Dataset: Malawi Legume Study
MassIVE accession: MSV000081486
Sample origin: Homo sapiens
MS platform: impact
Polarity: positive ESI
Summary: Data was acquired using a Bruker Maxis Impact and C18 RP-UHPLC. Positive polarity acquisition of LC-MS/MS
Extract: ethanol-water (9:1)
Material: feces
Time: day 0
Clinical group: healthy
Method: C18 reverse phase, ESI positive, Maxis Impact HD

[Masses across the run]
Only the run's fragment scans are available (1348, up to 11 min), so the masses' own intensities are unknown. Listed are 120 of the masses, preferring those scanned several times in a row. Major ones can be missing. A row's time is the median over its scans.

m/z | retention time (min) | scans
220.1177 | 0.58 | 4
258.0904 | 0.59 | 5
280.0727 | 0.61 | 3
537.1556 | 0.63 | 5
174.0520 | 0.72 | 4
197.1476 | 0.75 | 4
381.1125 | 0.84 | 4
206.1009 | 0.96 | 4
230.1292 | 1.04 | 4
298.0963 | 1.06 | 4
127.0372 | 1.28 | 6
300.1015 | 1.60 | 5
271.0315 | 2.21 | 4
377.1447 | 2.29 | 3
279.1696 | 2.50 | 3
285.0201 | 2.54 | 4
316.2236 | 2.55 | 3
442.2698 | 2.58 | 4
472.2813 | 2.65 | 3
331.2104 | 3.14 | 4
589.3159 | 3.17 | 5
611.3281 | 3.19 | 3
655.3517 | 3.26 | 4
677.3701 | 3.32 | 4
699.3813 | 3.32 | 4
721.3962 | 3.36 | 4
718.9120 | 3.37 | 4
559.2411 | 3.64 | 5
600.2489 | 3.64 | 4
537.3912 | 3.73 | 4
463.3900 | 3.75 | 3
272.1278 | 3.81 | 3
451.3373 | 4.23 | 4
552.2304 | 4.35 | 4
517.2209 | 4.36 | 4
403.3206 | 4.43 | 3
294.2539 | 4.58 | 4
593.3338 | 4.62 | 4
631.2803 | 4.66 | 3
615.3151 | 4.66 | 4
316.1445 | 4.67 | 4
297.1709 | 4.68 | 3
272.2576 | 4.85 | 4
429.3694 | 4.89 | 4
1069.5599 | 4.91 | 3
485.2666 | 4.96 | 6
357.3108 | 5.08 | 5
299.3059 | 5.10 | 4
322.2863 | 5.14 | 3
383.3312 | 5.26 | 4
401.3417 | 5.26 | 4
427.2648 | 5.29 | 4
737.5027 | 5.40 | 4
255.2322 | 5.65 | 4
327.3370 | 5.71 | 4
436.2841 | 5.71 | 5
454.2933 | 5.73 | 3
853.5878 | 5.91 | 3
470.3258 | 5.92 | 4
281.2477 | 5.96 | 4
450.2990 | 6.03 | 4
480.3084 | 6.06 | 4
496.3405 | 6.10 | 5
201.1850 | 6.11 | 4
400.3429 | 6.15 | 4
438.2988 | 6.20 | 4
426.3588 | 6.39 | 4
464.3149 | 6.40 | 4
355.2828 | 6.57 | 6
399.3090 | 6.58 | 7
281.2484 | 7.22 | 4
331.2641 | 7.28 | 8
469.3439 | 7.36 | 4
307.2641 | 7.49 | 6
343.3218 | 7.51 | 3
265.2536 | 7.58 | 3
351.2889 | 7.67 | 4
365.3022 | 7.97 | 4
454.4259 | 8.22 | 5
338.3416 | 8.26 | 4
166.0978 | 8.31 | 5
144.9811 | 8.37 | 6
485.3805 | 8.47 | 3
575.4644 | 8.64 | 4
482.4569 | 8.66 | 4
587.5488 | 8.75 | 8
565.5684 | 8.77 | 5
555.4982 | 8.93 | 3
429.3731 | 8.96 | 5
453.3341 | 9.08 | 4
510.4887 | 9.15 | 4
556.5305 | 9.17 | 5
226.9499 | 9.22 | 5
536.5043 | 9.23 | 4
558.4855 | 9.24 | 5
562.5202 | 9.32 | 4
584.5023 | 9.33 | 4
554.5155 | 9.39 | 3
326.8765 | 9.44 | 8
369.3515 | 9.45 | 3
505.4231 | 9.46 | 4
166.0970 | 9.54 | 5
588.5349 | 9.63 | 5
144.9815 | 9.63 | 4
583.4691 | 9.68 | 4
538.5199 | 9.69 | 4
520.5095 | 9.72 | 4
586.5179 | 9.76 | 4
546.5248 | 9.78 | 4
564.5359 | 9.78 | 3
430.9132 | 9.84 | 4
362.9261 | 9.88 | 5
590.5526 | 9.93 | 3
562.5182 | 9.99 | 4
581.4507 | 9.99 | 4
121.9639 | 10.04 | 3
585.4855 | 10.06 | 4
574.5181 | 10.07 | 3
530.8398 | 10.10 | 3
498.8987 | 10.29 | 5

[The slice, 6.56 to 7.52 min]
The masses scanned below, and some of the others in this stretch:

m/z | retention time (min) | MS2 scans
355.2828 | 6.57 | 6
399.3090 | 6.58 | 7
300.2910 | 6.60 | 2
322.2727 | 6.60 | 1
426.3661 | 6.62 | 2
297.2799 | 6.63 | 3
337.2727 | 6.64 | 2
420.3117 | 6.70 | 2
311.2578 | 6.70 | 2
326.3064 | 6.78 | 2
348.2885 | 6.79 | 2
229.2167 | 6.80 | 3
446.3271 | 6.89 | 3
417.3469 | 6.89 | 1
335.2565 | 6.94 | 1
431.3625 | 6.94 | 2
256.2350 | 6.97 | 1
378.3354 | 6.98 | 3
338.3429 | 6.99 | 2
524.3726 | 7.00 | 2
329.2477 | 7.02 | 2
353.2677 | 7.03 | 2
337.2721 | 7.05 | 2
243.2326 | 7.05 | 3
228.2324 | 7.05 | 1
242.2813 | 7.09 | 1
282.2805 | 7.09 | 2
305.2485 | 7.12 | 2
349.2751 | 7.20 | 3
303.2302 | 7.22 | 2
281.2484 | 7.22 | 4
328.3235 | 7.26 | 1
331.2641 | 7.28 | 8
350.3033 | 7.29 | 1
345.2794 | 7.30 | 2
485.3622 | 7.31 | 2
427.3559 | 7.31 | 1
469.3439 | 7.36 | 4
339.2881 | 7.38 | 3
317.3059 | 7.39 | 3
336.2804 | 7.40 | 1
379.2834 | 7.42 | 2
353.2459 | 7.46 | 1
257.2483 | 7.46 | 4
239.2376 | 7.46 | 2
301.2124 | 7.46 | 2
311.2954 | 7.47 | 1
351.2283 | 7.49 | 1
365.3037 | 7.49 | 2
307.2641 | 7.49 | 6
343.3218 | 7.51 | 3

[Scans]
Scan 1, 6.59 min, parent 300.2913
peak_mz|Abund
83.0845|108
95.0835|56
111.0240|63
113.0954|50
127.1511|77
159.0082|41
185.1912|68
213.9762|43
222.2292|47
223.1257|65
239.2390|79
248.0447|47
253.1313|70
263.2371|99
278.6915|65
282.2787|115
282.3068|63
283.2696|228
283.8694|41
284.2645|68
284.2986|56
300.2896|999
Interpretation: C18H38NO2+; most likely C18H37NO2 as [M+H]+. No structure assigned.

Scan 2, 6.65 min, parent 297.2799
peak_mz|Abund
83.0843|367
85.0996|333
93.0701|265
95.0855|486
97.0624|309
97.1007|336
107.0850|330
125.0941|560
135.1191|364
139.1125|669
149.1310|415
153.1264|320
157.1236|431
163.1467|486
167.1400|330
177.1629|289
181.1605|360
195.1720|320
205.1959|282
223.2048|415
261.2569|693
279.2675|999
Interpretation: Ion formula C19H37O2+; adduct and structure open. A better scan would help confirm this.

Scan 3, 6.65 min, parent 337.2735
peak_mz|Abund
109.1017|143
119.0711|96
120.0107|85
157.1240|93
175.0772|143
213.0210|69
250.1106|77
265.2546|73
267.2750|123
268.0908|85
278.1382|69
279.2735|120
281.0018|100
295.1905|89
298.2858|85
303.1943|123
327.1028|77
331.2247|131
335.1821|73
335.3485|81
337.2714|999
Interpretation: Ion formula C21H37O3+; adduct and structure open. A better scan would help confirm this.

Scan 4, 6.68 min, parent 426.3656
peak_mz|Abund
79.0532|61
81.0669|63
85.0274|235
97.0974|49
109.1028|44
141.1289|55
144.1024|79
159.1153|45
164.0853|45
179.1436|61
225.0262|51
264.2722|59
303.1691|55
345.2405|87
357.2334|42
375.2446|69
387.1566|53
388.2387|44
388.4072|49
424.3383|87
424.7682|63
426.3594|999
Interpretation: Small ions: 144.1024 C7H14NO2+, 85.0274 C4H5O2+, 79.0532 C6H7+.

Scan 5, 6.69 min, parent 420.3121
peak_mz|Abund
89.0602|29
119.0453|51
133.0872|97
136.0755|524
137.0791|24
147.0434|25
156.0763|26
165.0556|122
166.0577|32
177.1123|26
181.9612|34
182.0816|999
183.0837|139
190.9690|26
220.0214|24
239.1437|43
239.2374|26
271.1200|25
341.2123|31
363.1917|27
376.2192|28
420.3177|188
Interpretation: [M+H]+ of C25H41NO4; probably Tyr-C16:0, CCCCCCCCCCCCCCCC(=O)NC(Cc1ccc(O)cc1)C(=O)O or a near isomer. A better scan would help confirm this.
Assigned peaks: 182.0816 C9H12NO3+; 136.0755 C8H10NO+
Candidates for C25H41NO4 [M+H]+, with the chance of each: 0.42 Tyr-C16:0, CCCCCCCCCCCCCCCC(=O)NC(Cc1ccc(O)cc1)C(=O)O; 0.08 ethyl 3-(4-hydroxyphenyl)-2-(tetradecanoylamino)propanoate, CCCCCCCCCCCCCC(=O)NC(Cc1ccc(O)cc1)C(=O)OCC; 0.50 none of these

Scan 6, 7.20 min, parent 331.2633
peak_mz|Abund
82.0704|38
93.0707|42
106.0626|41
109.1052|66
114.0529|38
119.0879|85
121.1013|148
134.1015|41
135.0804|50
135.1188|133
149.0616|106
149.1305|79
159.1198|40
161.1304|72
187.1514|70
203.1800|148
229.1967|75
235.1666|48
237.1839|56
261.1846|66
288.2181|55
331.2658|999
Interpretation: Small ions: 135.0804 C9H11O+, 121.1013 C9H13+.

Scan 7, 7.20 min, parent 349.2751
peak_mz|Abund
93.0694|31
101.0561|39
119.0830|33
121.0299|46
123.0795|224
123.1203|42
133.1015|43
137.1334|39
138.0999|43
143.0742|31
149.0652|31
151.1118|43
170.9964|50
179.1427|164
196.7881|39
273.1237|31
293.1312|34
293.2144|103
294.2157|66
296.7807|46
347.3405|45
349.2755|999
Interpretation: Best ion formula, uncertain: C22H37O3+.

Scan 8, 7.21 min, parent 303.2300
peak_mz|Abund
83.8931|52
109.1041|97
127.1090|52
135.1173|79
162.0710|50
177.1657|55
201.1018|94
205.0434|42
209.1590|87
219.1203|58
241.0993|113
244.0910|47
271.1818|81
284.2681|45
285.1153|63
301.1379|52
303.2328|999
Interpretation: Best ion formula, uncertain: C20H31O2+. A better scan would help confirm this.

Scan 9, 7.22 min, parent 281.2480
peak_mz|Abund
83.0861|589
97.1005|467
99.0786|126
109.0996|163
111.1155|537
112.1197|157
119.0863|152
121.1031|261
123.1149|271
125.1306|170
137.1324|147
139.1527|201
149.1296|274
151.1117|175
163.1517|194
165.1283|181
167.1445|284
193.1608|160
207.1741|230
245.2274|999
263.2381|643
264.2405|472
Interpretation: Ion formula C18H33O2+; adduct and structure open. A better scan would help confirm this.

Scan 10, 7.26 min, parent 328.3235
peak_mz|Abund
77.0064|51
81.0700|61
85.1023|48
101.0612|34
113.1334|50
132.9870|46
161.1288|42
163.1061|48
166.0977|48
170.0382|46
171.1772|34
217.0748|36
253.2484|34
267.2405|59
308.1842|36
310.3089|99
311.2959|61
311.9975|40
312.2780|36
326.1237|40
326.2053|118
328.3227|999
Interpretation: Ion formula C20H42NO2+; adduct and structure open. A better scan would help confirm this.

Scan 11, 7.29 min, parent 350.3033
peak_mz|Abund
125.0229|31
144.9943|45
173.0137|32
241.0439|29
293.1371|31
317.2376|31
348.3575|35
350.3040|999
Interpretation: Best ion formula, uncertain: C22H40NO2+. A better scan would help confirm this.

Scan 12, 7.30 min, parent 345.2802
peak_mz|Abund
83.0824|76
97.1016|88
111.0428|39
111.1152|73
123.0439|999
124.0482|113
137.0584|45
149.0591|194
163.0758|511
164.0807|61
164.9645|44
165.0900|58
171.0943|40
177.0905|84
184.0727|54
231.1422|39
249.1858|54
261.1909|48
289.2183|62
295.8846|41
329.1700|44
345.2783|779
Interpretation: C23H37O2+; most likely C23H36O2 as [M+H]+. No structure assigned.
Assigned peaks: 345.2783 C23H37O2+ precursor; 249.1858 C16H25O2+ (loss of C7H12); 177.0905 C11H13O2+; 165.0900 C10H13O2+; 163.0758 C10H11O2+; 149.0591 C9H9O2+; 123.0439 C7H7O2+; 97.1016 C7H13+
Candidates for C23H36O2 [M+H]+, with the chance of each: 0.04 5-((8Z,11Z)-heptadeca-8,11-dien-1-yl)resorcinol, CCCCCC=CCC=CCCCCCCCc1cc(O)cc(O)c1; 0.03 4-[(10Z,13Z)-heptadeca-10,13-dienyl]benzene-1,2-diol, CCCC=CCC=CCCCCCCCCCc1ccc(O)c(O)c1; 0.03 5-[(9E,12E)-heptadeca-9,12-dienyl]benzene-1,3-diol, CCCCC=CCC=CCCCCCCCCc1cc(O)cc(O)c1; 0.90 none of these

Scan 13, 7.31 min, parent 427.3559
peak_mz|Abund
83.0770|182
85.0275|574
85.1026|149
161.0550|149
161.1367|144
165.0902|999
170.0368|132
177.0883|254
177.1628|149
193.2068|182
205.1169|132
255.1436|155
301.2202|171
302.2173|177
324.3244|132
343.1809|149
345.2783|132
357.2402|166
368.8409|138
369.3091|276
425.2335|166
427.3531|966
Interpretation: Small ions: 85.0275 C4H5O2+. Formula candidates: C29H47O2+ 0.13; C24H47N2O4+ 0.12.

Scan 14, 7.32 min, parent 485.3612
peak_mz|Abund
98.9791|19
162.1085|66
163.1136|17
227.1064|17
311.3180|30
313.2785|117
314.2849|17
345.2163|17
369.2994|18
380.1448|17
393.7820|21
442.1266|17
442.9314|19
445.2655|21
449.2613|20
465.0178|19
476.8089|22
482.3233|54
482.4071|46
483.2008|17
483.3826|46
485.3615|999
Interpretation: Best ion formula, uncertain: C31H49O4+. A better scan would help confirm this.

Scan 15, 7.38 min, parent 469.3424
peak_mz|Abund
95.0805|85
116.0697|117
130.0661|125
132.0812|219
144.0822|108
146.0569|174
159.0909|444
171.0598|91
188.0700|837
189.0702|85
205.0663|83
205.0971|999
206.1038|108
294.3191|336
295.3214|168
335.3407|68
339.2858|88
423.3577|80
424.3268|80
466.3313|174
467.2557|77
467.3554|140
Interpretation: Probably FA 18:1 amide of tryptophan, C29H44N2O3, as [M+H]+.
Assigned peaks: 206.1038 C11H14N2O2+•; 205.0971 C11H13N2O2+; 189.0702 C15H9+; 188.0700 C11H10NO2+; 159.0909 C10H11N2+; 132.0812 C9H10N+; 116.0697 C5H10NO2+

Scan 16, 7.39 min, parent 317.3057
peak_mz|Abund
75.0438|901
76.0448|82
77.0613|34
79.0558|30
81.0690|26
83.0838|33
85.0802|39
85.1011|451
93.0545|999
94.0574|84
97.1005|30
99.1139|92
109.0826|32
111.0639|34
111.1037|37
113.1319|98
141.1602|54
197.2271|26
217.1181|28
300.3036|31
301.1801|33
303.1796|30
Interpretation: [M+H]+ of MG O-16:0, C19H40O3.
Assigned peaks: 113.1319 C8H17+; 93.0545 C3H9O3+; 85.1011 C6H13+; 75.0438 C3H7O2+

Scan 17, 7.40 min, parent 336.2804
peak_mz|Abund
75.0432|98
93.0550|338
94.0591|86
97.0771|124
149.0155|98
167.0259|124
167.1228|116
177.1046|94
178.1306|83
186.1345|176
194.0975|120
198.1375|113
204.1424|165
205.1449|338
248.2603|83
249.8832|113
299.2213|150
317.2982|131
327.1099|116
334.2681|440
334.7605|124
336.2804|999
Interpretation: Small ions: 93.0550 C3H9O3+, 75.0432 C3H7O2+.

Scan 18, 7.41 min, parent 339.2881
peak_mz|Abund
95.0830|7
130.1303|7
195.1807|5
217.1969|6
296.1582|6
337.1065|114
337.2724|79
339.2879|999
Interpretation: Appears at about the same time as scan 16, and the two masses fit one molecule, C19H40O3, as [M+H]+ there and [M+Na]+ here. From this scan alone: Best ion formula, uncertain: C21H39O3+. A better scan would help confirm this.

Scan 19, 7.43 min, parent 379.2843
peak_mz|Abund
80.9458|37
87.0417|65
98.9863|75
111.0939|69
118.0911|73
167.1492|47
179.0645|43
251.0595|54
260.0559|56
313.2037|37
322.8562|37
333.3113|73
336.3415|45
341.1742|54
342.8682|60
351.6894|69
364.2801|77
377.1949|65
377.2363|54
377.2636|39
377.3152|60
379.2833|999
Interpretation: Best ion formula, uncertain: C21H40NaO4+. A better scan would help confirm this.

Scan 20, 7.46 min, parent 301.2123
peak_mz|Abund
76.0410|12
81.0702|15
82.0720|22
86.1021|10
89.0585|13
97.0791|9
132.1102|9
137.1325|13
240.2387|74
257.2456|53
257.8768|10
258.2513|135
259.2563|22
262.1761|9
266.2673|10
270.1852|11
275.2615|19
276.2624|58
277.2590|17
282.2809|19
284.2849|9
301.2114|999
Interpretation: Small ions: 137.1325 C10H17+, 81.0702 C6H9+.

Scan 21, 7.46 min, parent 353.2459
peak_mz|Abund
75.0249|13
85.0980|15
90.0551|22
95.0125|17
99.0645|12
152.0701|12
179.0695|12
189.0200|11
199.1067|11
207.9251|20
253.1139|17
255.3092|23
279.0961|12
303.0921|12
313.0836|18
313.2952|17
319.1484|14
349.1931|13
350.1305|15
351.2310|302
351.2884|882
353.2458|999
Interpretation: Ion formula C22H34NaO2+; adduct and structure open. Another ion of the same compound would help confirm this.

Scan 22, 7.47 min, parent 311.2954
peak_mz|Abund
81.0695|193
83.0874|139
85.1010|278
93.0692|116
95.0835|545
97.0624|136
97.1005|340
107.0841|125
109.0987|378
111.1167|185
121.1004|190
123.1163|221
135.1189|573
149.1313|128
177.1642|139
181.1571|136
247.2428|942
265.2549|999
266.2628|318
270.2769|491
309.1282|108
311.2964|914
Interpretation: Small ions: 123.1163 C9H15+, 111.1167 C8H15+, 97.1005 C7H13+, 93.0692 C7H9+, 85.1010 C6H13+, 81.0695 C6H9+.

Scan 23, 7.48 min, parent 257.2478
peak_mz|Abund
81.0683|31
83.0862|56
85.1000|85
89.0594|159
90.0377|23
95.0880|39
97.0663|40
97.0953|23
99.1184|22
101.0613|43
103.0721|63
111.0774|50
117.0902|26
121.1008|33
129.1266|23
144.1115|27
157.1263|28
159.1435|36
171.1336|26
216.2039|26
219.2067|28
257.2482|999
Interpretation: Ion formula C16H33O2+; adduct and structure open.

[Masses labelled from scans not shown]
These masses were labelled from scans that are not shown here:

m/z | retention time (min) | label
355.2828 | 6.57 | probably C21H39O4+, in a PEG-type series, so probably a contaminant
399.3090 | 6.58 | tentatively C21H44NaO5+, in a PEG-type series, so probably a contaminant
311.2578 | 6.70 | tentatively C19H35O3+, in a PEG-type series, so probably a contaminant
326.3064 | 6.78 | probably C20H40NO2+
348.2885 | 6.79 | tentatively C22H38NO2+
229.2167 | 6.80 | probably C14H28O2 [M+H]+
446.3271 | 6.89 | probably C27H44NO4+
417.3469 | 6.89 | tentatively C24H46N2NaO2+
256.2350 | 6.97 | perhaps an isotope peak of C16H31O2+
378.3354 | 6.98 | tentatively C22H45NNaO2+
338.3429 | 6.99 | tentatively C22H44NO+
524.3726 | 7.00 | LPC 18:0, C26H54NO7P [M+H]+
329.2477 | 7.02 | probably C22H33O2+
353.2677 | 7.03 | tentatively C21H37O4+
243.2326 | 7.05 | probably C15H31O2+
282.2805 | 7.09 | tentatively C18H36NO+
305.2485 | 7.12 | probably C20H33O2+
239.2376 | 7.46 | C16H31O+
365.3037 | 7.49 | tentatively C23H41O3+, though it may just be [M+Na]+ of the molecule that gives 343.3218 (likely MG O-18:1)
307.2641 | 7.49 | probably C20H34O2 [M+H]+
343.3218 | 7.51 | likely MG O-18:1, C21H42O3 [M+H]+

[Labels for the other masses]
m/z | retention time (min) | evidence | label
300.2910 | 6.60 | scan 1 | probably C18H37NO2 [M+H]+
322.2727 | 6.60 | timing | probably [M+Na]+ of the molecule that gives 300.2910 (C18H37NO2)
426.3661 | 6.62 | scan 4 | unknown
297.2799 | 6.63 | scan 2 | probably C19H37O2+
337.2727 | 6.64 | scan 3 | probably C21H37O3+
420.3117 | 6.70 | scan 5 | likely Tyr-C16:0 or an isomer, C25H41NO4 [M+H]+
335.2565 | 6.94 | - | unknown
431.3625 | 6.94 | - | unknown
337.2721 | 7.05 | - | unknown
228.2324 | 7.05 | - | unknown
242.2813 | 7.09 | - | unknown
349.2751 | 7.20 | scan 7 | tentatively C22H37O3+
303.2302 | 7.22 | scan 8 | tentatively C20H31O2+
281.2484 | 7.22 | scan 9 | probably C18H33O2+
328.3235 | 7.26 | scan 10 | probably C20H42NO2+
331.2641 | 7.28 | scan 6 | unknown
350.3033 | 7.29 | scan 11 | tentatively C22H40NO2+
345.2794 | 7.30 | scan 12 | probably C23H36O2 [M+H]+
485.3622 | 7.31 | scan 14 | tentatively C31H49O4+
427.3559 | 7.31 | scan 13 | unknown
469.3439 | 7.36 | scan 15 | likely FA 18:1 amide of tryptophan, C29H44N2O3 [M+H]+
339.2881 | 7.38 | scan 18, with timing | tentatively C21H39O3+, though it may just be [M+Na]+ of the molecule that gives 317.3059 (MG O-16:0)
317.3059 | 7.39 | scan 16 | MG O-16:0, C19H40O3 [M+H]+
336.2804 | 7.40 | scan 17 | unknown
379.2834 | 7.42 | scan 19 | tentatively C21H40NaO4+
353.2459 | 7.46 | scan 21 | probably C22H34NaO2+
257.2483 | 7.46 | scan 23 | probably C16H33O2+
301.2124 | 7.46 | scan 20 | unknown
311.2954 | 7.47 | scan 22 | unknown
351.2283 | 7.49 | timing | probably [M+2Na-H]+ of the molecule that gives 307.2641 (C20H34O2)

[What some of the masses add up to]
- At 6.60 min, 2 masses probably come from one molecule, C18H37NO2: 300.2910 [M+H]+ and 322.2727 [M+Na]+.
- At 7.49 min, 2 masses probably come from one molecule, C20H34O2: 307.2641 [M+H]+ and 351.2283 [M+2Na-H]+.